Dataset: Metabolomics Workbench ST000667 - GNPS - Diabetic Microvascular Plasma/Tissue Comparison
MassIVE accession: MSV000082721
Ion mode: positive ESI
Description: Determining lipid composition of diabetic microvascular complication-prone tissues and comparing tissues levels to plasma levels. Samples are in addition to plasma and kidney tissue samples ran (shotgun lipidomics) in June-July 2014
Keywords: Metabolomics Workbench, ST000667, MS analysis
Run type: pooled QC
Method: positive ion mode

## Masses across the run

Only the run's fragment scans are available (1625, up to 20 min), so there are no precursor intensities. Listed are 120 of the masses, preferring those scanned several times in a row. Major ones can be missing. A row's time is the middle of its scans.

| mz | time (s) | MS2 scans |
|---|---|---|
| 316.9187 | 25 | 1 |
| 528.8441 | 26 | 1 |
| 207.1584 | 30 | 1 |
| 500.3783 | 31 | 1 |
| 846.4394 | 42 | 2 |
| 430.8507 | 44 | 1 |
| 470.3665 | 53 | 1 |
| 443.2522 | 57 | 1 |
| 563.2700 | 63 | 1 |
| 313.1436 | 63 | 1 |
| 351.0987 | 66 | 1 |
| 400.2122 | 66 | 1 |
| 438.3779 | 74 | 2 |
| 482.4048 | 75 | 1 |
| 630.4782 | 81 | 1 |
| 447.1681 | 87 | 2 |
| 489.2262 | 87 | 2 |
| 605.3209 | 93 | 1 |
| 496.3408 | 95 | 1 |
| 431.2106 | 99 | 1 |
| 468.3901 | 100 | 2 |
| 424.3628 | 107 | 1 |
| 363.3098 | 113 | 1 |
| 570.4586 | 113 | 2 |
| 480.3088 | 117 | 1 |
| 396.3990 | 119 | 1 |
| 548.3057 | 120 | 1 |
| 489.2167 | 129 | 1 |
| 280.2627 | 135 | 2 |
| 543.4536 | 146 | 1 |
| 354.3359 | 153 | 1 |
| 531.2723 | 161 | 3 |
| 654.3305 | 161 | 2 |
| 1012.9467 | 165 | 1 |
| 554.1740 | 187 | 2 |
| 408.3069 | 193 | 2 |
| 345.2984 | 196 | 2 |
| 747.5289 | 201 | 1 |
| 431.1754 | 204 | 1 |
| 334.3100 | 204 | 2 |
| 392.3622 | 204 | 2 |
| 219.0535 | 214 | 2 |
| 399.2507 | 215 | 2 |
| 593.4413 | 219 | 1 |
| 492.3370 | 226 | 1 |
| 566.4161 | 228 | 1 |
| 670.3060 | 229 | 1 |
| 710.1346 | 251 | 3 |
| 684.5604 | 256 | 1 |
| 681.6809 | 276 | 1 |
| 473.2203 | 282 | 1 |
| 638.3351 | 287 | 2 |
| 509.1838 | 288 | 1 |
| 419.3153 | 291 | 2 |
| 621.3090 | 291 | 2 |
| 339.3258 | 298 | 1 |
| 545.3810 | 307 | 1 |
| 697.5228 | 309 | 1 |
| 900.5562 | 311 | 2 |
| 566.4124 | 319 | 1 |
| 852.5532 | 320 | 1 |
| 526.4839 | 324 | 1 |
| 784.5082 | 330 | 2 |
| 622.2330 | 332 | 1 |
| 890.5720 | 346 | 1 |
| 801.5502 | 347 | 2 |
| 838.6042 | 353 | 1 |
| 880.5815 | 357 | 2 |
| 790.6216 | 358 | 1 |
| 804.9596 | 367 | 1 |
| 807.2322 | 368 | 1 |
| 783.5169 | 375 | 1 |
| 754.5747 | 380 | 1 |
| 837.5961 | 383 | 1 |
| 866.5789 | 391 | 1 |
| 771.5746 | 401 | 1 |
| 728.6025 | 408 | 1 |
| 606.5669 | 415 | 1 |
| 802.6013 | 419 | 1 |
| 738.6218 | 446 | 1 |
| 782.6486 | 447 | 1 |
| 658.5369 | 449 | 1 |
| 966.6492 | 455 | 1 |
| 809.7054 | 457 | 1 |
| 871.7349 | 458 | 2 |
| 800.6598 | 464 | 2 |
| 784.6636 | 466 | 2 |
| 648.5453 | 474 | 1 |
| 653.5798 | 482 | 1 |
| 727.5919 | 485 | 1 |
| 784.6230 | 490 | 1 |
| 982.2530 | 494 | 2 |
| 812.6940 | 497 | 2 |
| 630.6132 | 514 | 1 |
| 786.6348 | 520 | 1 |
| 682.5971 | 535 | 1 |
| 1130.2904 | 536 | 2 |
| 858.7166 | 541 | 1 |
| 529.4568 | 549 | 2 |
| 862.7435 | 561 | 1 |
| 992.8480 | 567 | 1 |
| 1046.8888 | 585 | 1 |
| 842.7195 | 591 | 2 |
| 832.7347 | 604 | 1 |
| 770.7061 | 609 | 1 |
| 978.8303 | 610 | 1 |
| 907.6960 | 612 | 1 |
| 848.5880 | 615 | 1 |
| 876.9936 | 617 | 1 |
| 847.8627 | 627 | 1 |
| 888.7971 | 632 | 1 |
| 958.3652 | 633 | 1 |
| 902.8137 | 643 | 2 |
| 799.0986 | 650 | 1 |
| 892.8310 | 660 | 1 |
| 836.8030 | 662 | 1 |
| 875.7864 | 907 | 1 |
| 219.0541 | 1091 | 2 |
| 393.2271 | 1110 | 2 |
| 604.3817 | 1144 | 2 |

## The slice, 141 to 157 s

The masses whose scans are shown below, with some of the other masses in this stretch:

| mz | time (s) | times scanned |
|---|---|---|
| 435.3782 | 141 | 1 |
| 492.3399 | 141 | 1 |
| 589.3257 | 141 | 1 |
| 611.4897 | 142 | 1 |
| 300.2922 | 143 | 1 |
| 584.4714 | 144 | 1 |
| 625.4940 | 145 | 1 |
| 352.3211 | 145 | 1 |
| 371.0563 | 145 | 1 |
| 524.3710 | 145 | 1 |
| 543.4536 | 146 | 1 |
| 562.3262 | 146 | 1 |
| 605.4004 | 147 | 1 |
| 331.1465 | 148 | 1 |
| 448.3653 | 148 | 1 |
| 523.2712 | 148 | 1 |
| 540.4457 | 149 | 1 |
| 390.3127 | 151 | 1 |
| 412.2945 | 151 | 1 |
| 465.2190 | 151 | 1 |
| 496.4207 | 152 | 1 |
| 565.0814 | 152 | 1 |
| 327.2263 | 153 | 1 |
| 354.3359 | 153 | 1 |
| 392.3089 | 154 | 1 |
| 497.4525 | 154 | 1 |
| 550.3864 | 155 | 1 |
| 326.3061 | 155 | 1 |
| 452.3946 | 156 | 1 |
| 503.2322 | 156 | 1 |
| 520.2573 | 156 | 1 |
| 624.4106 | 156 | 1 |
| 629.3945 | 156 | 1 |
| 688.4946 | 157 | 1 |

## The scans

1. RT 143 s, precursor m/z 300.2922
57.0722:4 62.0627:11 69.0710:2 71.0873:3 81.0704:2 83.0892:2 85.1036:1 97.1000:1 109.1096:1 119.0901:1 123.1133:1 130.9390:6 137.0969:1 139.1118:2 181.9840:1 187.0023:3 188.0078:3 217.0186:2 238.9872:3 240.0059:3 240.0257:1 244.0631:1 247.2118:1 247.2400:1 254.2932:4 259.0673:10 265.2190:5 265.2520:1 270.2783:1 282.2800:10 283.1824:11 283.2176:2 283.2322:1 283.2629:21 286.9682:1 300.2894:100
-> Fragments with one fitting formula: 81.0704 C6H9+, 69.0710 C5H9+. No confident formula. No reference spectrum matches.

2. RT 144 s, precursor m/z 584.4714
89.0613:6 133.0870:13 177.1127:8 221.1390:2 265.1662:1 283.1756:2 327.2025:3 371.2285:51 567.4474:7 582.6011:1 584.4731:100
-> Tentatively CCCCCCCCCCCCCCOCCOCCOCCOCCOCCOCCOCCOCCO or a related isomer (C30H62O9, [M+NH4]+). Class: Organooxygen compounds.
Annotated peaks:
584.4731 C30H66NO9+ precursor
567.4474 C30H63O9+ loss of NH3
371.2285 C16H35O9+
327.2025 C14H31O8+
177.1127 C8H17O4+
133.0870 C6H13O3+
Candidates for C30H62O9 [M+NH4]+, with the chance of each:
CCCCCCCCCCCCCCOCCOCCOCCOCCOCCOCCOCCOCCO, p=0.39
CCCCCCCCCCCCC(C)OCCOCCOCCOCCOCCOCCOCCOCCO (in silico), p=0.05
other, p=0.56

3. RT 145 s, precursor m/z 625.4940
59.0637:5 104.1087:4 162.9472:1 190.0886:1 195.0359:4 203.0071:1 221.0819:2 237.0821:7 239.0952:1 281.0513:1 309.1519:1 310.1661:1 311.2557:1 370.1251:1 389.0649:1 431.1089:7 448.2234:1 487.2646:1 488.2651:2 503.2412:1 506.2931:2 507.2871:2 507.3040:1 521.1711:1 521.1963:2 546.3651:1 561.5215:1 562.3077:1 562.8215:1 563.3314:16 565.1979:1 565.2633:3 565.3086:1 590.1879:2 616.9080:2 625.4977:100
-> Tentative composition C32H69N2O9+. Another ion of the same compound would help confirm this.

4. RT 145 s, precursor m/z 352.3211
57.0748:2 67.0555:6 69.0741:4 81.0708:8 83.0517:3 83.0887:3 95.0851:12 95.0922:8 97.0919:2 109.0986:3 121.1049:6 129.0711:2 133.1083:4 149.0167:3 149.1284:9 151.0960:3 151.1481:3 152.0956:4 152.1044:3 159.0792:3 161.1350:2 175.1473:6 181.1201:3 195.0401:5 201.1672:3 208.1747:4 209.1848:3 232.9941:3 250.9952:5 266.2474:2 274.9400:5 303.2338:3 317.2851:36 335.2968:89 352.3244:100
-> Tentative composition C22H42NO2+. This scan alone may not settle the call.
Annotated peaks:
352.3244 C22H42NO2+ precursor
335.2968 C22H39O2+ loss of NH3
317.2851 C22H37O+ loss of H2O + NH3
95.0851 C7H11+
81.0708 C6H9+
67.0555 C5H7+

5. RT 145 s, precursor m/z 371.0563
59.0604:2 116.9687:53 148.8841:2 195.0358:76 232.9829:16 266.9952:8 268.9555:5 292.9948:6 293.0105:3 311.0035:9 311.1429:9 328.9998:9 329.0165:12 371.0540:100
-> Reads as metal adduct ion.

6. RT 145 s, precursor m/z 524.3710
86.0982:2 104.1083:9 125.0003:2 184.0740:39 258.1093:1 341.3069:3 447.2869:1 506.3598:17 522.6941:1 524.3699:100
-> Level 3: LPC 18:0 | C26H54NO7P | [M+H]+. The spectrum gives chain length, not branching or attachment site.
Annotated peaks:
524.3699 C26H55NO7P+ precursor
506.3598 C26H53NO6P+ loss of H2O
341.3069 C21H41O3+ loss of C5H14NO4P
184.0740 C5H15NO4P+
125.0003 C2H6O4P+
104.1083 C5H14NO+

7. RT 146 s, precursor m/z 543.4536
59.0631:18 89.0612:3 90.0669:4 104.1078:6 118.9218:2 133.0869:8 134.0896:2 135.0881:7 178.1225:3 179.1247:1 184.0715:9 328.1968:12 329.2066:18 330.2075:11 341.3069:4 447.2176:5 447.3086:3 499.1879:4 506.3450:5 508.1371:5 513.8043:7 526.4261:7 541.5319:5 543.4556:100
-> Fragments with one fitting formula: 133.0869 C6H13O3+, 104.1078 C5H14NO+. Possible markers: 133.0869 (polyethylene glycol unit), 104.1078 (choline). No confident formula. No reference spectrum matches.

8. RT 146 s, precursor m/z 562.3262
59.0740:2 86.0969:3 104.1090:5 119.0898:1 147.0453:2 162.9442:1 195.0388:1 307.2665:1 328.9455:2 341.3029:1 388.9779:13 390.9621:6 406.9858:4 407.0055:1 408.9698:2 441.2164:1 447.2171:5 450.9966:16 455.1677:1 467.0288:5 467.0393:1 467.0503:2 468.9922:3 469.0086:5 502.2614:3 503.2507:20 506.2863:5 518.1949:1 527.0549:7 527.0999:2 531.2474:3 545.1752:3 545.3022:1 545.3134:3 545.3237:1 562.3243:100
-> Elutes with scan 6, and the two masses fit one molecule, C26H54NO7P, as [M+H]+ there and [M+K]+ here. That would make the ion C26H54KNO7P+.

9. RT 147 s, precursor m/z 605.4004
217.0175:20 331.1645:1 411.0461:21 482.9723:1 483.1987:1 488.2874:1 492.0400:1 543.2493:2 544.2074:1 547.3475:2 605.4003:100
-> Elutes with scan 2, and together they fit one molecule, C30H62O9, as [M+NH4]+ there and [M+K]+ here. The ion is then C30H62KO9+.

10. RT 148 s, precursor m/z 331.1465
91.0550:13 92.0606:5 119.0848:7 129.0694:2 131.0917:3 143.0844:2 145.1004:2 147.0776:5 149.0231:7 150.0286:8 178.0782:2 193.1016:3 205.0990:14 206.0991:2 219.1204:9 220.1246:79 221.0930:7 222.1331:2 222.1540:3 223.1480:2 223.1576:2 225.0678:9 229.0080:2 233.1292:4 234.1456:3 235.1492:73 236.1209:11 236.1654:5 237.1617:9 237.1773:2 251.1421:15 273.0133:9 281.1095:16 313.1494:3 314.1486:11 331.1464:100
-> Formula candidates: C18H23N2O2S+ 0.50. The first would be C18H22N2O2S as [M+H]+. Under C18H23N2O2S+: assigned product ions: 281.1095 C17H17N2S+, 251.1421 C18H19O+, 235.1492 C18H19+, 233.1292 C13H17N2O2+, 225.0678 C13H9N2O2+, 219.1204 C14H19S+, 205.0990 C11H13N2O2+, 119.0848 C9H11+, 91.0550 C7H7+. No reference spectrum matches.

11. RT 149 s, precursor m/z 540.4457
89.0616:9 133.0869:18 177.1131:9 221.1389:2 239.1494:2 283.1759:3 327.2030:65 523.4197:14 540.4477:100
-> Likely formula C28H58O8 ([M+NH4]+, ion C28H62NO8+).
Annotated peaks:
540.4477 C28H62NO8+ precursor
523.4197 C28H59O8+ loss of NH3
327.2030 C14H31O8+
283.1759 C12H27O7+
Candidates for C28H58O8 [M+NH4]+, with the chance of each:
CCCCCCCCCCCCCCOCCOCCOCCOCCOCCOCCOCCO, p=0.26
CCCCCCCCCCCCC(C)OCCOCCOCCOCCOCCOCCOCCO (in silico), p=0.06
other, p=0.68

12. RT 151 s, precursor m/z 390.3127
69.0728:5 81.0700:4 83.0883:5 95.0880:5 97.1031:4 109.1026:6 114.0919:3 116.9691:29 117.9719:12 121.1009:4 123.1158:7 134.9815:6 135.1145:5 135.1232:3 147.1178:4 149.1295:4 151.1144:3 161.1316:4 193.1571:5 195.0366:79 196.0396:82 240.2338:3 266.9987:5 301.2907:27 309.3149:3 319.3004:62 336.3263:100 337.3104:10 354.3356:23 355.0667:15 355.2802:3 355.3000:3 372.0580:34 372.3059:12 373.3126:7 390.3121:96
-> Precursor loses H2O to 372.3059. Fragments with one fitting formula: 109.1026 C8H13+. No confident formula. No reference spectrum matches.

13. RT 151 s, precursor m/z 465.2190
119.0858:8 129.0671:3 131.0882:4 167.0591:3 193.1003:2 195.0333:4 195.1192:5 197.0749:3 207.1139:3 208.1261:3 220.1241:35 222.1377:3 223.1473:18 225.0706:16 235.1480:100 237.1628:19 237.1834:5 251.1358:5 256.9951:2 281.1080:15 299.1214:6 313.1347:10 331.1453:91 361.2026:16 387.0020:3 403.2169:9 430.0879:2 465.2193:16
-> Fragments with one fitting formula: 119.0858 C9H11+. Formula candidates: C27H33N2O3S+ 0.46. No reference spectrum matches.

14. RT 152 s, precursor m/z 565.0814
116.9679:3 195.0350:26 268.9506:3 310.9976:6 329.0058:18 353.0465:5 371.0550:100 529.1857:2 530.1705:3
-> Formula candidates: C27H22N2O8PS+ 0.10. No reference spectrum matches.

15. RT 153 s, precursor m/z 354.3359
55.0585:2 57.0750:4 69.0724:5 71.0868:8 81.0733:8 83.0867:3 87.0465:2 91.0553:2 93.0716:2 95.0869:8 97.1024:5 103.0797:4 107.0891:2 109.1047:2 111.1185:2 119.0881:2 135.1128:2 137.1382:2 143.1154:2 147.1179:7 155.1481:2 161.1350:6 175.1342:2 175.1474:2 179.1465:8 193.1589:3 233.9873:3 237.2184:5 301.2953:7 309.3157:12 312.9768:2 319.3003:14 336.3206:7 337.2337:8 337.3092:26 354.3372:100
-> Tentative composition C22H44NO2+.
Annotated peaks:
354.3372 C22H44NO2+ precursor
337.3092 C22H41O2+ loss of NH3
319.3003 C22H39O+ loss of H2O + NH3
309.3157 C21H41O+ loss of CH3NO
193.1589 C13H21O+
175.1474 C13H19+
147.1179 C11H15+
97.1024 C7H13+
95.0869 C7H11+
91.0553 C7H7+
83.0867 C6H11+
71.0868 C5H11+

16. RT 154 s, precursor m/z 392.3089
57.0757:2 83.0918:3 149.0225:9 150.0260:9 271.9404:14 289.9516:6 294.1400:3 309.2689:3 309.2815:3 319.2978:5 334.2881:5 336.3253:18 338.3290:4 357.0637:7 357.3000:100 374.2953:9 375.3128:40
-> Formula candidates: C19H42N3O5+ 0.48. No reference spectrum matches.

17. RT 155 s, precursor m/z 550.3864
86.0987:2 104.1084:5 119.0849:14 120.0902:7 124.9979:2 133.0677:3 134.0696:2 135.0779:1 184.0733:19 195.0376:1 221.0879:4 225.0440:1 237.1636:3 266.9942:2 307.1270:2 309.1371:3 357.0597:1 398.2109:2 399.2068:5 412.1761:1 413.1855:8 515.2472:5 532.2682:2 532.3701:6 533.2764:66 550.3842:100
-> Ion formula C28H57NO7P+; adduct and structure open.

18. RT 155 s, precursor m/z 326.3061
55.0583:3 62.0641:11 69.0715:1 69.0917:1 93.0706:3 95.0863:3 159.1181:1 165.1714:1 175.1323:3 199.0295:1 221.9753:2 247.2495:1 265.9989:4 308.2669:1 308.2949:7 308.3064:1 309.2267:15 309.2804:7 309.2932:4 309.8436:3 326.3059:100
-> Tentative composition C20H40NO2+.

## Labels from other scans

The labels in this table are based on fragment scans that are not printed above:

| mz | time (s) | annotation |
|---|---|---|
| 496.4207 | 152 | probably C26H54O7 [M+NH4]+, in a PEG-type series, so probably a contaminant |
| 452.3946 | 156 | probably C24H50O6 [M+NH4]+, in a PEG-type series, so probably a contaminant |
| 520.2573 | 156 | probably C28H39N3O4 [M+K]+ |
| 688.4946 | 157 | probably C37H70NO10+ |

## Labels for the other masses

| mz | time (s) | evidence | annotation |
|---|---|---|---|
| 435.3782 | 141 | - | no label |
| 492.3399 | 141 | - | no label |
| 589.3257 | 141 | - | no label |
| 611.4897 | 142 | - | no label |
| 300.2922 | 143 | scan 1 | no label |
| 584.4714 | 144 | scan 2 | tentatively CCCCCCCCCCCCCCOCCOCCOCCOCCOCCOCCOCCOCCO or an isomer, C30H62O9 [M+NH4]+, usually a lab contaminant |
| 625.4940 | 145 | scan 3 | tentatively C32H69N2O9+ |
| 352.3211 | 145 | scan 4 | tentatively C22H42NO2+ |
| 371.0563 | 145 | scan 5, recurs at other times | probably a metal adduct ion (perhaps background, or a peak's tail) |
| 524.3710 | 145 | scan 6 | LPC 18:0, C26H54NO7P [M+H]+ |
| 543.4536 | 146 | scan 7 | no label |
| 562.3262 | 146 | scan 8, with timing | probably [M+K]+ of the molecule that gives 524.3710 (LPC 18:0) |
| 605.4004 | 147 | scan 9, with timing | probably [M+K]+ of the molecule that gives 584.4714 (tentatively CCCCCCCCCCCCCCOCCOCCOCCOCCOCCOCCOCCOCCO or an isomer), usually a lab contaminant |
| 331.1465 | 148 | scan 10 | no label |
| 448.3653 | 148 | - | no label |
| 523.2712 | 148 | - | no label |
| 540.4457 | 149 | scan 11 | probably C28H58O8 [M+NH4]+, in a PEG-type series, so probably a contaminant |
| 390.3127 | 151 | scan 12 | no label |
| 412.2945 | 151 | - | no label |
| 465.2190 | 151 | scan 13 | no label |
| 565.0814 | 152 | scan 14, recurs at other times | no label (perhaps background, or a peak's tail) |
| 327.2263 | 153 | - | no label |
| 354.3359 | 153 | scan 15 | tentatively C22H44NO2+ |
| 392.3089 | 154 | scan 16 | no label |
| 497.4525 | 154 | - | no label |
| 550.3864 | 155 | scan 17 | probably C28H57NO7P+ |
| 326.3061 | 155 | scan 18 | tentatively C20H40NO2+ |
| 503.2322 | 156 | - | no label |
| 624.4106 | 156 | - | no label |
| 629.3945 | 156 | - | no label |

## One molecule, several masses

- At 144 s, 2 masses probably come from one molecule, tentatively CCCCCCCCCCCCCCOCCOCCOCCOCCOCCOCCOCCOCCO or an isomer (C30H62O9), usually a lab contaminant: 584.4714 [M+NH4]+ and 605.4004 [M+K]+.
- At 145 s, 2 masses probably come from one molecule, LPC 18:0 (C26H54NO7P): 524.3710 [M+H]+ and 562.3262 [M+K]+.